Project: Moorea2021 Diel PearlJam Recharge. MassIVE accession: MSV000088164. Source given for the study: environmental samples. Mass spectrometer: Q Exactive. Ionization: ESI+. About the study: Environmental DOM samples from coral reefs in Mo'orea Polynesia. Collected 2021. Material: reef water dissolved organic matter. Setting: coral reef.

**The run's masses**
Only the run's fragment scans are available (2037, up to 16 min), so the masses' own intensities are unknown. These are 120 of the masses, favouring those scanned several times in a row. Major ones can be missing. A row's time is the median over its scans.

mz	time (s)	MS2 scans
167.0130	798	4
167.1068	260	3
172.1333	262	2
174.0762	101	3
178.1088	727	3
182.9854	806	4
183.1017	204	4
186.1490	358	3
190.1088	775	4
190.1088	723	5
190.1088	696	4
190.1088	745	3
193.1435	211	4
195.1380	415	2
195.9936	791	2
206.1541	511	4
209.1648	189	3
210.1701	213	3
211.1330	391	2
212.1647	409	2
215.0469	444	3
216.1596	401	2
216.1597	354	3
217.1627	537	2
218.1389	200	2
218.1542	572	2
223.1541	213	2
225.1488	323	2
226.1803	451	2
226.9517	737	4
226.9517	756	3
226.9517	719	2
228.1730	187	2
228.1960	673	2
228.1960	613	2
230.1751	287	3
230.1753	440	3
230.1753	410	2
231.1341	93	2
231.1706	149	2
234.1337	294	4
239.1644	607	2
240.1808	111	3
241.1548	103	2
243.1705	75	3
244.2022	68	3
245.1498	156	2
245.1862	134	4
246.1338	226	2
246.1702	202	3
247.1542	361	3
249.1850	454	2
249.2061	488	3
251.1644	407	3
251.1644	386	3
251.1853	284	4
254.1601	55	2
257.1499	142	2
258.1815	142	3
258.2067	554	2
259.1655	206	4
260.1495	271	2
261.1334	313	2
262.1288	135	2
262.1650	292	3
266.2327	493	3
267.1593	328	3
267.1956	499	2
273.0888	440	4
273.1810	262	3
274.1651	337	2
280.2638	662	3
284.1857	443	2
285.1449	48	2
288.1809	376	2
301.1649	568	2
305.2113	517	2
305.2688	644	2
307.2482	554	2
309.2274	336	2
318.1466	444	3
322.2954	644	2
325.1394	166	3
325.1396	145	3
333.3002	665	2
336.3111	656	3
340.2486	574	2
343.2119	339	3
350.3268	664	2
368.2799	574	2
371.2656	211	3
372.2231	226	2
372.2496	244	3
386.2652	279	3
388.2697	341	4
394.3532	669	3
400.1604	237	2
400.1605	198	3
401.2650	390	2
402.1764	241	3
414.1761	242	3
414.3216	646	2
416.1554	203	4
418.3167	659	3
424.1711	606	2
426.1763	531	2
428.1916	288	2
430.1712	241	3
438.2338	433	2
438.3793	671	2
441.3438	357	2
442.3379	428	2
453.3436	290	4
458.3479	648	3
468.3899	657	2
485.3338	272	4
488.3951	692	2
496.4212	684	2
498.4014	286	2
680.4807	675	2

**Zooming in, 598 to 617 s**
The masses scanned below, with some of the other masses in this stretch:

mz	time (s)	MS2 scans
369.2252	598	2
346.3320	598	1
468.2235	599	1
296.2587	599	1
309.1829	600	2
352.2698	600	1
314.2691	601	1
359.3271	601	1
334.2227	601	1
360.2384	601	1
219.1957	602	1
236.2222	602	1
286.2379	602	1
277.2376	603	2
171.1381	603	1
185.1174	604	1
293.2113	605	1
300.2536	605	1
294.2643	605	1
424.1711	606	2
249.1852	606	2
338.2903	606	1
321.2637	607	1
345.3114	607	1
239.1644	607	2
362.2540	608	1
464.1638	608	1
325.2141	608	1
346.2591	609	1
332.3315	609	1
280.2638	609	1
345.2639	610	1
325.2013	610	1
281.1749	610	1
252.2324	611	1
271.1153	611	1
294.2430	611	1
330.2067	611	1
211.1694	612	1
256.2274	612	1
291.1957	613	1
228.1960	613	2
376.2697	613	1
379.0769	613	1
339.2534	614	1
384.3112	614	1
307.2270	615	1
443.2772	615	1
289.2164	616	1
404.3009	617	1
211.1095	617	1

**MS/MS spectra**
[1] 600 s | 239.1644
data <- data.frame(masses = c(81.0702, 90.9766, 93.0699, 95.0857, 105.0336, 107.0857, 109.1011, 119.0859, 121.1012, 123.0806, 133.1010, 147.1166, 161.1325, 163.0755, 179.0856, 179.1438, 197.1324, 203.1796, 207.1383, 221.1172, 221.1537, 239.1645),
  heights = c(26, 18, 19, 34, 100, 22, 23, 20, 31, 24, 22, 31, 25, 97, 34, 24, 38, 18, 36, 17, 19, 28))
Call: Likely formula C14H22O3 ([M+H]+, ion C14H23O3+).
Peak formulas, by exact mass:
- 239.1645: precursor
- 221.1537: C14H21O2+ (H2O lost)
- 207.1383: C13H19O2+ (CH4O lost)
- 179.1438: C12H19O+ (C2H4O2 lost)
- 161.1325: C12H17+ (C2H6O3 lost)
- 147.1166: C11H15+ (C3H8O3 lost)
- 133.1010: C10H13+ (C4H10O3 lost)
- 123.0806: C8H11O+ (C6H12O2 lost)
- 121.1012: C9H13+ (C5H10O3 lost)
- 119.0859: C9H11+ (C5H12O3 lost)
- 109.1011: C8H13+ (C6H10O3 lost)
- 107.0857: C8H11+ (C6H12O3 lost)
- 105.0336: C7H5O+
- 95.0857: C7H11+ (C7H12O3 lost)
- 93.0699: C7H9+ (C7H14O3 lost)
- 81.0702: C6H9+ (C8H14O3 lost)

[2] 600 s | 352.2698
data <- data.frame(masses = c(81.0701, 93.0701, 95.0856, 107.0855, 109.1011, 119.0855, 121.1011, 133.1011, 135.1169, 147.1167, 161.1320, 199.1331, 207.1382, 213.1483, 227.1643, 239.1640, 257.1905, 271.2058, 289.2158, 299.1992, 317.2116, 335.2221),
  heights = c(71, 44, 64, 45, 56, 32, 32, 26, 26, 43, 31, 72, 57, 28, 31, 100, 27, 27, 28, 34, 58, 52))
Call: Tentative composition C17H38NO6+. Another ion of the same compound would help confirm this.
Peak formulas, by exact mass:
- 239.1640: C14H23O3+
- 161.1320: C12H17+
- 147.1167: C11H15+
- 135.1169: C10H15+
- 133.1011: C10H13+
- 121.1011: C9H13+
- 119.0855: C9H11+
- 109.1011: C8H13+
- 107.0855: C8H11+
- 95.0856: C7H11+
- 93.0701: C7H9+
- 81.0701: C6H9+

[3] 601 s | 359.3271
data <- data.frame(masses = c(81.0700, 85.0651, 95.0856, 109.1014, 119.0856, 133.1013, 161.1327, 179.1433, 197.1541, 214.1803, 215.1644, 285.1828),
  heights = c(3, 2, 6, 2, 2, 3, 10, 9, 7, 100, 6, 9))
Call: Tentative composition C20H43N2O3+. The call may need more than this one scan.
Peak formulas, by exact mass:
- 215.1644: C12H23O3+ (C8H20N2 lost)
- 214.1803: C12H24NO2+ (C8H19NO lost)
- 197.1541: C12H21O2+
- 179.1433: C12H19O+
- 161.1327: C12H17+
- 95.0856: C7H11+

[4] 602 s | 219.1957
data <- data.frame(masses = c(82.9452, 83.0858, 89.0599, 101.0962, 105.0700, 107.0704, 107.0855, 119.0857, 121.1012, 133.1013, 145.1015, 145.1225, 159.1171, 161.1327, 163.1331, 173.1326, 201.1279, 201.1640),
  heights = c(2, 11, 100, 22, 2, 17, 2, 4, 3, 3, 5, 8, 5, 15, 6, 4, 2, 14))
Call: Tentatively 1-[2-(2-butoxyethoxy)ethoxy]butane, CCCCOCCOCCOCCCC or a related isomer (C12H26O3, [M+H]+). Likely class: Organooxygen compounds.
Peak formulas, by exact mass:
- 163.1331: C8H19O3+ (C4H8 lost)
- 145.1225: C8H17O2+ (C4H10O lost)
- 107.0704: C4H11O3+ (C8H16 lost)
- 101.0962: C6H13O+ (C6H14O2 lost)
- 83.0858: C6H11+

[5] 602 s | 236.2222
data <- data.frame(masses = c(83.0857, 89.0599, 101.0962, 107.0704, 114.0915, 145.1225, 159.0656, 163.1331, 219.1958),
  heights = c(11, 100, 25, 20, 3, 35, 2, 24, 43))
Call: Appears at about the same time as scan 4, and the two masses fit one molecule, C12H26O3, as [M+H]+ there and [M+NH4]+ here. Likely 1-[2-(2-butoxyethoxy)ethoxy]butane, CCCCOCCOCCOCCCC (C12H26O3, [M+NH4]+).
Peak formulas, by exact mass:
- 219.1958: C12H27O3+ (NH3 lost)
- 163.1331: C8H19O3+ (*OCCOCCOCCCC)
- 107.0704: C4H11O3+ (C8H19N lost)
- 101.0962: C6H13O+ (*CCOCCCC)
- 83.0857: C6H11+
Structure candidates for C12H26O3 [M+NH4]+, most likely first:
- 1-[2-(2-butoxyethoxy)ethoxy]butane, CCCCOCCOCCOCCCC (80%)
- not listed (20%)

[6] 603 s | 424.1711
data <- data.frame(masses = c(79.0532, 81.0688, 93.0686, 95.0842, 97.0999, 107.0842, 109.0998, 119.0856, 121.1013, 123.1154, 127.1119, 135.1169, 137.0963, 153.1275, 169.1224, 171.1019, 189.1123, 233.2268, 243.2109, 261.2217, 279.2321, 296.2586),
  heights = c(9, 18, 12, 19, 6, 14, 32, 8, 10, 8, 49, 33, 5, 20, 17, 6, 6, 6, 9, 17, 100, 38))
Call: Low-mass fragments fit 171.1019 C9H15O3+, 169.1224 C10H17O2+, 153.1275 C10H17O+, 137.0963 C9H13O+, 135.1169 C10H15+, 127.1119 C8H15O+, 121.1013 C9H13+, 119.0856 C9H11+. No confident formula. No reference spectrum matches.

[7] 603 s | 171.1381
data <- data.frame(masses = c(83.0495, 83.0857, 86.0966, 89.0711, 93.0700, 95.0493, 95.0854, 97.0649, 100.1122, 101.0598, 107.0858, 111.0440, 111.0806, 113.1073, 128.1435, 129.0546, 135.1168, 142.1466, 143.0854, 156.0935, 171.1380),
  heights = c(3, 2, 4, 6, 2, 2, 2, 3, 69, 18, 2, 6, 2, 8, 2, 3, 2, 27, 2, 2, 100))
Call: The ion is C10H19O2+. May be an in-source fragment.

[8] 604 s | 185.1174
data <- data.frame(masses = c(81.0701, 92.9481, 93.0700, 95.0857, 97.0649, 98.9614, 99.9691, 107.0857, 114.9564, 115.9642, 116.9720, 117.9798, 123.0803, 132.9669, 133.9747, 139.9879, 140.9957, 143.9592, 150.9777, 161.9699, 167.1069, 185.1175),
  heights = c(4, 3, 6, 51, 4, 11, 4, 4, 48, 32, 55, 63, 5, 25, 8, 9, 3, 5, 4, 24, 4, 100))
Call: Tentative composition C10H17O3+. A better scan would help confirm this. Much of the strong signal is not assigned to this ion.

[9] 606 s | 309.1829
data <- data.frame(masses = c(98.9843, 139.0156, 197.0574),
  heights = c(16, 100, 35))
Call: Tentative composition C14H30O5P+.
Peak formulas, by exact mass:
- 197.0574: C6H14O5P+ (C8H16 lost)
- 139.0156: C3H8O4P+ (C11H22O lost)
- 98.9843: H4O4P+

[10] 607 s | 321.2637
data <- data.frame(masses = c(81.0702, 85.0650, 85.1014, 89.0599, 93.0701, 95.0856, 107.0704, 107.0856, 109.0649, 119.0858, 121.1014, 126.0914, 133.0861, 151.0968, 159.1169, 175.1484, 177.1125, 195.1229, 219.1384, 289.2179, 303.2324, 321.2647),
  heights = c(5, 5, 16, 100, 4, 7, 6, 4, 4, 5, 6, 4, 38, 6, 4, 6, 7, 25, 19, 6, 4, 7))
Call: Tentatively 2-[2-[2-(2-nonoxyethoxy)ethoxy]ethoxy]ethanol, CCCCCCCCCOCCOCCOCCOCCO or a related isomer (C17H36O5, [M+H]+).
Peak formulas, by exact mass:
- 321.2647: precursor
- 195.1229: C8H19O5+ (C9H18 lost)
- 175.1484: C13H19+
- 151.0968: C6H15O4+ (C11H22O lost)
- 121.1014: C9H13+
- 119.0858: C9H11+
- 107.0856: C8H11+
- 107.0704: C4H11O3+
- 95.0856: C7H11+
- 85.1014: C6H13+
- 85.0650: C5H9O+
- 81.0702: C6H9+
Structure candidates for C17H36O5 [M+H]+, most likely first:
- 2-[2-[2-(2-nonoxyethoxy)ethoxy]ethoxy]ethanol, CCCCCCCCCOCCOCCOCCOCCO (20%)
- not listed (80%)

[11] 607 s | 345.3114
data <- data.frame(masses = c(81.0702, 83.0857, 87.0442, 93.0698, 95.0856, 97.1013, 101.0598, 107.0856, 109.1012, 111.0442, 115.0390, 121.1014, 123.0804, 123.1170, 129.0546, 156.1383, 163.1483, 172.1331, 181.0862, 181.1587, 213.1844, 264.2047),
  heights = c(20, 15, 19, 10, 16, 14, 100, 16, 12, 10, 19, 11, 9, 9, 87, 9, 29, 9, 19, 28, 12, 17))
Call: Tentative composition C19H41N2O3+. Another ion of the same compound would help confirm this.
Peak formulas, by exact mass:
- 213.1844: C13H25O2+ (C6H16N2O lost)
- 181.1587: C12H21O+
- 172.1331: C9H18NO2+ (C10H23NO lost)
- 163.1483: C12H19+
- 156.1383: C9H18NO+ (C10H23NO2 lost)
- 129.0546: C6H9O3+
- 123.1170: C9H15+
- 123.0804: C8H11O+
- 121.1014: C9H13+
- 115.0390: C5H7O3+
- 111.0442: C6H7O2+
- 109.1012: C8H13+
- 107.0856: C8H11+
- 101.0598: C5H9O2+
- 97.1013: C7H13+
- 95.0856: C7H11+
- 93.0698: C7H9+
- 87.0442: C4H7O2+
- 83.0857: C6H11+
- 81.0702: C6H9+

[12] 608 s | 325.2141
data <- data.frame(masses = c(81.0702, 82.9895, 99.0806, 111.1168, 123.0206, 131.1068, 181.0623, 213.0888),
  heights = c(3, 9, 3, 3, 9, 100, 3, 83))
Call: Tentative composition C15H34O5P+.
Peak formulas, by exact mass:
- 213.0888: C7H18O5P+ (C8H16 lost)
- 131.1068: C7H15O2+ (C8H19O3P lost)
- 123.0206: C3H8O3P+
- 82.9895: H4O3P+

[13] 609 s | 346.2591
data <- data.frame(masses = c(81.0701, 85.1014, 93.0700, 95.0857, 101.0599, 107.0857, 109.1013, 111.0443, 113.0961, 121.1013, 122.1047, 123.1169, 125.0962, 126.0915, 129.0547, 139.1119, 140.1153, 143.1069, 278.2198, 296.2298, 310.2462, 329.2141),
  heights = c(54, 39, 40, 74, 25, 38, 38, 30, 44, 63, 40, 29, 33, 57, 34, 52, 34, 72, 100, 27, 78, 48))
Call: The ion is C18H36NO5+. A better scan would help confirm this.
Peak formulas, by exact mass:
- 143.1069: C8H15O2+
- 139.1119: C9H15O+
- 129.0547: C6H9O3+
- 125.0962: C8H13O+
- 123.1169: C9H15+
- 121.1013: C9H13+
- 113.0961: C7H13O+
- 111.0443: C6H7O2+
- 109.1013: C8H13+
- 107.0857: C8H11+
- 101.0599: C5H9O2+
- 95.0857: C7H11+
- 93.0700: C7H9+
- 85.1014: C6H13+
- 81.0701: C6H9+

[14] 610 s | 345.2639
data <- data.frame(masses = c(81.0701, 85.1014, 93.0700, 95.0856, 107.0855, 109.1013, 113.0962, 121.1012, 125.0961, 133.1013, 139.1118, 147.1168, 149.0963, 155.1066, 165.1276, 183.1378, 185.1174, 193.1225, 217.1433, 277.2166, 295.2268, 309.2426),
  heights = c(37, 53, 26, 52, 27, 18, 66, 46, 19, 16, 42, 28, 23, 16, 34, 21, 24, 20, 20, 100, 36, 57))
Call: Tentatively the lipid FA 18:1;O3 methyl ester (C19H36O5, [M+H]+).
Peak formulas, by exact mass:
- 309.2426: C19H33O3+ (2 H2O lost)
- 295.2268: C18H31O3+
- 277.2166: C18H29O2+
- 217.1433: C11H21O4+ (C8H16O lost)
- 185.1174: C10H17O3+ (C9H20O2 lost)
- 183.1378: C11H19O2+ (C8H18O3 lost)
- 165.1276: C11H17O+
- 155.1066: C9H15O2+ (C10H22O3 lost)
- 149.0963: C10H13O+
- 147.1168: C11H15+
- 139.1118: C9H15O+
- 133.1013: C10H13+
- 125.0961: C8H13O+
- 121.1012: C9H13+
- 113.0962: C7H13O+
- 109.1013: C8H13+
- 107.0855: C8H11+
- 95.0856: C7H11+
- 93.0700: C7H9+
- 85.1014: C6H13+
- 81.0701: C6H9+

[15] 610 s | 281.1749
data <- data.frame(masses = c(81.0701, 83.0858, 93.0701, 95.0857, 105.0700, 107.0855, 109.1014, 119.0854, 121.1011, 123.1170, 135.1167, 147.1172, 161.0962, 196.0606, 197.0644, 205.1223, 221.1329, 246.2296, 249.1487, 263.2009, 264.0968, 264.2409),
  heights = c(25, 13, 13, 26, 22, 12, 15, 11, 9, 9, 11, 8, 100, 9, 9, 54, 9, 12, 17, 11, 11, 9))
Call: Likely formula C16H24O4 ([M+H]+, ion C16H25O4+).
Peak formulas, by exact mass:
- 249.1487: C15H21O3+ (CH4O lost)
- 205.1223: C13H17O2+ (C3H8O2 lost)
- 161.0962: C11H13O+ (C5H12O3 lost)
- 147.1172: C11H15+ (C5H10O4 lost)
- 135.1167: C10H15+ (C6H10O4 lost)
- 123.1170: C9H15+ (C7H10O4 lost)
- 121.1011: C9H13+ (C7H12O4 lost)
- 119.0854: C9H11+ (C7H14O4 lost)
- 109.1014: C8H13+ (C8H12O4 lost)
- 107.0855: C8H11+ (C8H14O4 lost)
- 105.0700: C8H9+ (C8H16O4 lost)
- 95.0857: C7H11+ (C9H14O4 lost)
- 93.0701: C7H9+ (C9H16O4 lost)
- 83.0858: C6H11+ (C10H14O4 lost)
- 81.0701: C6H9+

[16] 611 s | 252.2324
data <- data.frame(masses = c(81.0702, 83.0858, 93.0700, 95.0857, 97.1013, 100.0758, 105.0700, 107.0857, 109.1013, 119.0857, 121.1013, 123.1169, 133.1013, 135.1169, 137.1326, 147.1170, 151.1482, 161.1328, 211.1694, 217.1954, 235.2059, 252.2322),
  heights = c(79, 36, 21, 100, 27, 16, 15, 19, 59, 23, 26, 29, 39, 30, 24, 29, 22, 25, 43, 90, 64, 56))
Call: Likely formula C16H29NO ([M+H]+, ion C16H30NO+).
Peak formulas, by exact mass:
- 252.2322: precursor
- 235.2059: C16H27O+ (NH3 lost)
- 217.1954: C16H25+ (H2O + NH3 lost)
- 151.1482: C11H19+ (C5H11NO lost)
- 137.1326: C10H17+ (C6H13NO lost)
- 135.1169: C10H15+ (C6H15NO lost)
- 133.1013: C10H13+
- 123.1169: C9H15+ (C7H15NO lost)
- 121.1013: C9H13+ (C7H17NO lost)
- 119.0857: C9H11+
- 109.1013: C8H13+ (C8H17NO lost)
- 107.0857: C8H11+ (C8H19NO lost)
- 105.0700: C8H9+
- 100.0758: C5H10NO+ (C11H20 lost)
- 97.1013: C7H13+ (C9H17NO lost)
- 95.0857: C7H11+ (C9H19NO lost)
- 93.0700: C7H9+ (C9H21NO lost)
- 83.0858: C6H11+ (C10H19NO lost)
- 81.0702: C6H9+ (C10H21NO lost)

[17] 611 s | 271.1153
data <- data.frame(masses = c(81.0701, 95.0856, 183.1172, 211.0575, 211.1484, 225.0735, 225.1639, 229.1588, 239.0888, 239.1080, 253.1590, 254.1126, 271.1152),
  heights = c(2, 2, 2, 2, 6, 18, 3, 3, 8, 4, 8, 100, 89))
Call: Neutral losses: C2H6O to 225.0735. Ranked ion formulas (unconfirmed): C17H19OS+ 0.55. If C17H19OS+: fragments: 239.0888 C16H15S+, 225.0735 C15H13S+, 211.1484 C16H19+. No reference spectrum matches.

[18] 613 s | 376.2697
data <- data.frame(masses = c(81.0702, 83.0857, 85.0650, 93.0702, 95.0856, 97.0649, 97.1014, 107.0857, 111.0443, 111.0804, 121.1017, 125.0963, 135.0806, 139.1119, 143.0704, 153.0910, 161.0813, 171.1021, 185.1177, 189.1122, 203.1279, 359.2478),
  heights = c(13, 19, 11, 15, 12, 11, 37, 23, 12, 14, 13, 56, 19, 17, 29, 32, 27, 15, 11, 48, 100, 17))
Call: Likely formula C19H34O6 ([M+NH4]+, ion C19H38NO6+).
Peak formulas, by exact mass:
- 203.1279: C10H19O4+ (C9H19NO2 lost)
- 189.1122: C9H17O4+ (C10H21NO2 lost)
- 185.1177: C10H17O3+ (C9H21NO3 lost)
- 171.1021: C9H15O3+
- 161.0813: C7H13O4+
- 153.0910: C9H13O2+
- 143.0704: C7H11O3+
- 139.1119: C9H15O+
- 135.0806: C9H11O+
- 125.0963: C8H13O+
- 121.1017: C9H13+
- 111.0804: C7H11O+
- 111.0443: C6H7O2+
- 107.0857: C8H11+
- 97.1014: C7H13+
- 97.0649: C6H9O+
- 95.0856: C7H11+
- 93.0702: C7H9+
- 85.0650: C5H9O+
- 83.0857: C6H11+
- 81.0702: C6H9+

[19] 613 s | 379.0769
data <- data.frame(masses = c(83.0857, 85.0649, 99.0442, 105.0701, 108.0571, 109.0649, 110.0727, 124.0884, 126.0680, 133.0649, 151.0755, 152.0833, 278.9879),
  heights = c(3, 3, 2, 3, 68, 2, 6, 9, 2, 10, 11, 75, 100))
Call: Low-mass fragments fit 151.0755 C9H11O2+. Ranked ion formulas (unconfirmed): C16H15N2O9+ 0.23; C19H20ClO4S+ 0.17; C16H20BrN4O2+ 0.16. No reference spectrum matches.

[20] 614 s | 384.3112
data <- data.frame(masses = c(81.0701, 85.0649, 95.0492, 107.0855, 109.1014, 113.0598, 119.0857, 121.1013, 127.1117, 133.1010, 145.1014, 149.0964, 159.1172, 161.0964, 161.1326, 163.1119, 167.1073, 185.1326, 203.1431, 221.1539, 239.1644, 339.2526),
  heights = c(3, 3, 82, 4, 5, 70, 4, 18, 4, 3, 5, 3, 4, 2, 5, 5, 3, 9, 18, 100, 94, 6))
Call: Tentative composition C22H42NO4+. The call may need more than this one scan.
Peak formulas, by exact mass:
- 339.2526: C20H35O4+ (C2H7N lost)
- 239.1644: C14H23O3+ (C8H19NO lost)
- 203.1431: C14H19O+
- 185.1326: C14H17+
- 163.1119: C11H15O+
- 161.1326: C12H17+
- 159.1172: C12H15+
- 145.1014: C11H13+
- 127.1117: C8H15O+
- 121.1013: C9H13+
- 119.0857: C9H11+
- 113.0598: C6H9O2+
- 109.1014: C8H13+
- 95.0492: C6H7O+

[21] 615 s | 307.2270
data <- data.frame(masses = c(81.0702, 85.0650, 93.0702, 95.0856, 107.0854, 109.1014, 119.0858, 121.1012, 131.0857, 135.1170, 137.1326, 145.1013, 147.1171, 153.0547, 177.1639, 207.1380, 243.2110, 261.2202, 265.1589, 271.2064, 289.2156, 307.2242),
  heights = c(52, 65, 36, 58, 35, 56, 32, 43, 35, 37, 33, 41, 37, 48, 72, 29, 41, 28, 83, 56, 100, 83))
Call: Neutral losses: H2O to 289.2156, 2 H2O to 271.2064, CH2O2 + H2O to 243.2110. Low-mass fragments fit 153.0547 C8H9O3+, 147.1171 C11H15+, 145.1013 C11H13+, 137.1326 C10H17+, 135.1170 C10H15+, 131.0857 C10H11+, 121.1012 C9H13+, 119.0858 C9H11+, 109.1014 C8H13+, 107.0854 C8H11+, 95.0856 C7H11+, 93.0702 C7H9+, 85.0650 C5H9O+, 81.0702 C6H9+. No confident formula. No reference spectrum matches.

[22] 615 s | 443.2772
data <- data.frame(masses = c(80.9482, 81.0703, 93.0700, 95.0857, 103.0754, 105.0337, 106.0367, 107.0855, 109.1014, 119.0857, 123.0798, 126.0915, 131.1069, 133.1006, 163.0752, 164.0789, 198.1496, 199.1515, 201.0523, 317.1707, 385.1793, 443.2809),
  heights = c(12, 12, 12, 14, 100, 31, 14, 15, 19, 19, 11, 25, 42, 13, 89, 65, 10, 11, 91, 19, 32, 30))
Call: Low-mass fragments fit 131.1069 C7H15O2+, 126.0915 C7H12NO+, 119.0857 C9H11+, 109.1014 C8H13+, 107.0855 C8H11+, 103.0754 C5H11O2+, 95.0857 C7H11+, 93.0700 C7H9+, 81.0703 C6H9+. No confident formula. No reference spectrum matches.

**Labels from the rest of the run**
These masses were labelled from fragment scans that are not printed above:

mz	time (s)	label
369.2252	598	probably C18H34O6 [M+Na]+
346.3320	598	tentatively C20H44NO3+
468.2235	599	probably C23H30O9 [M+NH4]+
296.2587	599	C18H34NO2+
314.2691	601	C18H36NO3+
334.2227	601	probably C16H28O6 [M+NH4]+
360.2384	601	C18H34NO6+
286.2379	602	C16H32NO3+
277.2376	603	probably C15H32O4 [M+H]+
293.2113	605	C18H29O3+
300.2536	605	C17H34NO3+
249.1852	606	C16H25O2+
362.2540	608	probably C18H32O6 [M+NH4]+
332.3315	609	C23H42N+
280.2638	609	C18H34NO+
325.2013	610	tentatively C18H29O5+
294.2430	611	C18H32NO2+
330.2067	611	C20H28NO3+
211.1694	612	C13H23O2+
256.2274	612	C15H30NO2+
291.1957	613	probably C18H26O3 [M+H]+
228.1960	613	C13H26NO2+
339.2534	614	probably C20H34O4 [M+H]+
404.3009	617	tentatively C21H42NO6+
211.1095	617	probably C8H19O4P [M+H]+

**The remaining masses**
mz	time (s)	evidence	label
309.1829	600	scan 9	tentatively C14H30O5P+
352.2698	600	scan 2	tentatively C17H38NO6+
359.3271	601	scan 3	tentatively C20H43N2O3+
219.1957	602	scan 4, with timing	probably [M+H]+ of the molecule that gives 236.2222 (likely 1-[2-(2-butoxyethoxy)ethoxy]butane), usually a lab contaminant
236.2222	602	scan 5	likely 1-[2-(2-butoxyethoxy)ethoxy]butane, C12H26O3 [M+NH4]+, usually a lab contaminant
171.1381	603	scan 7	probably C10H19O2+
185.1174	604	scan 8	tentatively C10H17O3+ (the spectrum may be mixed)
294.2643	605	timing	probably [M+NH4]+ of the molecule that gives 277.2376 (C15H32O4)
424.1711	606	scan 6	unknown
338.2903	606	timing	probably [M+NH4]+ of the molecule that gives 321.2637 (C17H36O5), usually a lab contaminant
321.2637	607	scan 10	tentatively 2-[2-[2-(2-nonoxyethoxy)ethoxy]ethoxy]ethanol or an isomer, C17H36O5 [M+H]+, usually a lab contaminant
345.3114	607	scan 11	tentatively C19H41N2O3+
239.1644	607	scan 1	probably C14H22O3 [M+H]+
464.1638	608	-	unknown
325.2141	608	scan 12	tentatively C15H34O5P+
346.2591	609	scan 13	probably C18H36NO5+
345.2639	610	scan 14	tentatively FA 18:1;O3 methyl ester, C19H36O5 [M+H]+
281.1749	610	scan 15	probably C16H24O4 [M+H]+
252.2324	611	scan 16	probably C16H29NO [M+H]+
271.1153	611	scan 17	unknown
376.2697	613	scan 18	probably C19H34O6 [M+NH4]+
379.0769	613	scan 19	unknown
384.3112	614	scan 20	tentatively C22H42NO4+
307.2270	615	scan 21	unknown
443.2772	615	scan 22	unknown
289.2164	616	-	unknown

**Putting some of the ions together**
- At 602 s, 2 masses probably come from one molecule, likely 1-[2-(2-butoxyethoxy)ethoxy]butane (C12H26O3), usually a lab contaminant: 236.2222 [M+NH4]+ and 219.1957 [M+H]+.
- At 603 s, 2 masses probably come from one molecule, C15H32O4: 277.2376 [M+H]+ and 294.2643 [M+NH4]+.
- At 607 s, 2 masses probably come from one molecule, tentatively 2-[2-[2-(2-nonoxyethoxy)ethoxy]ethoxy]ethanol or an isomer (C17H36O5), usually a lab contaminant: 321.2637 [M+H]+ and 338.2903 [M+NH4]+.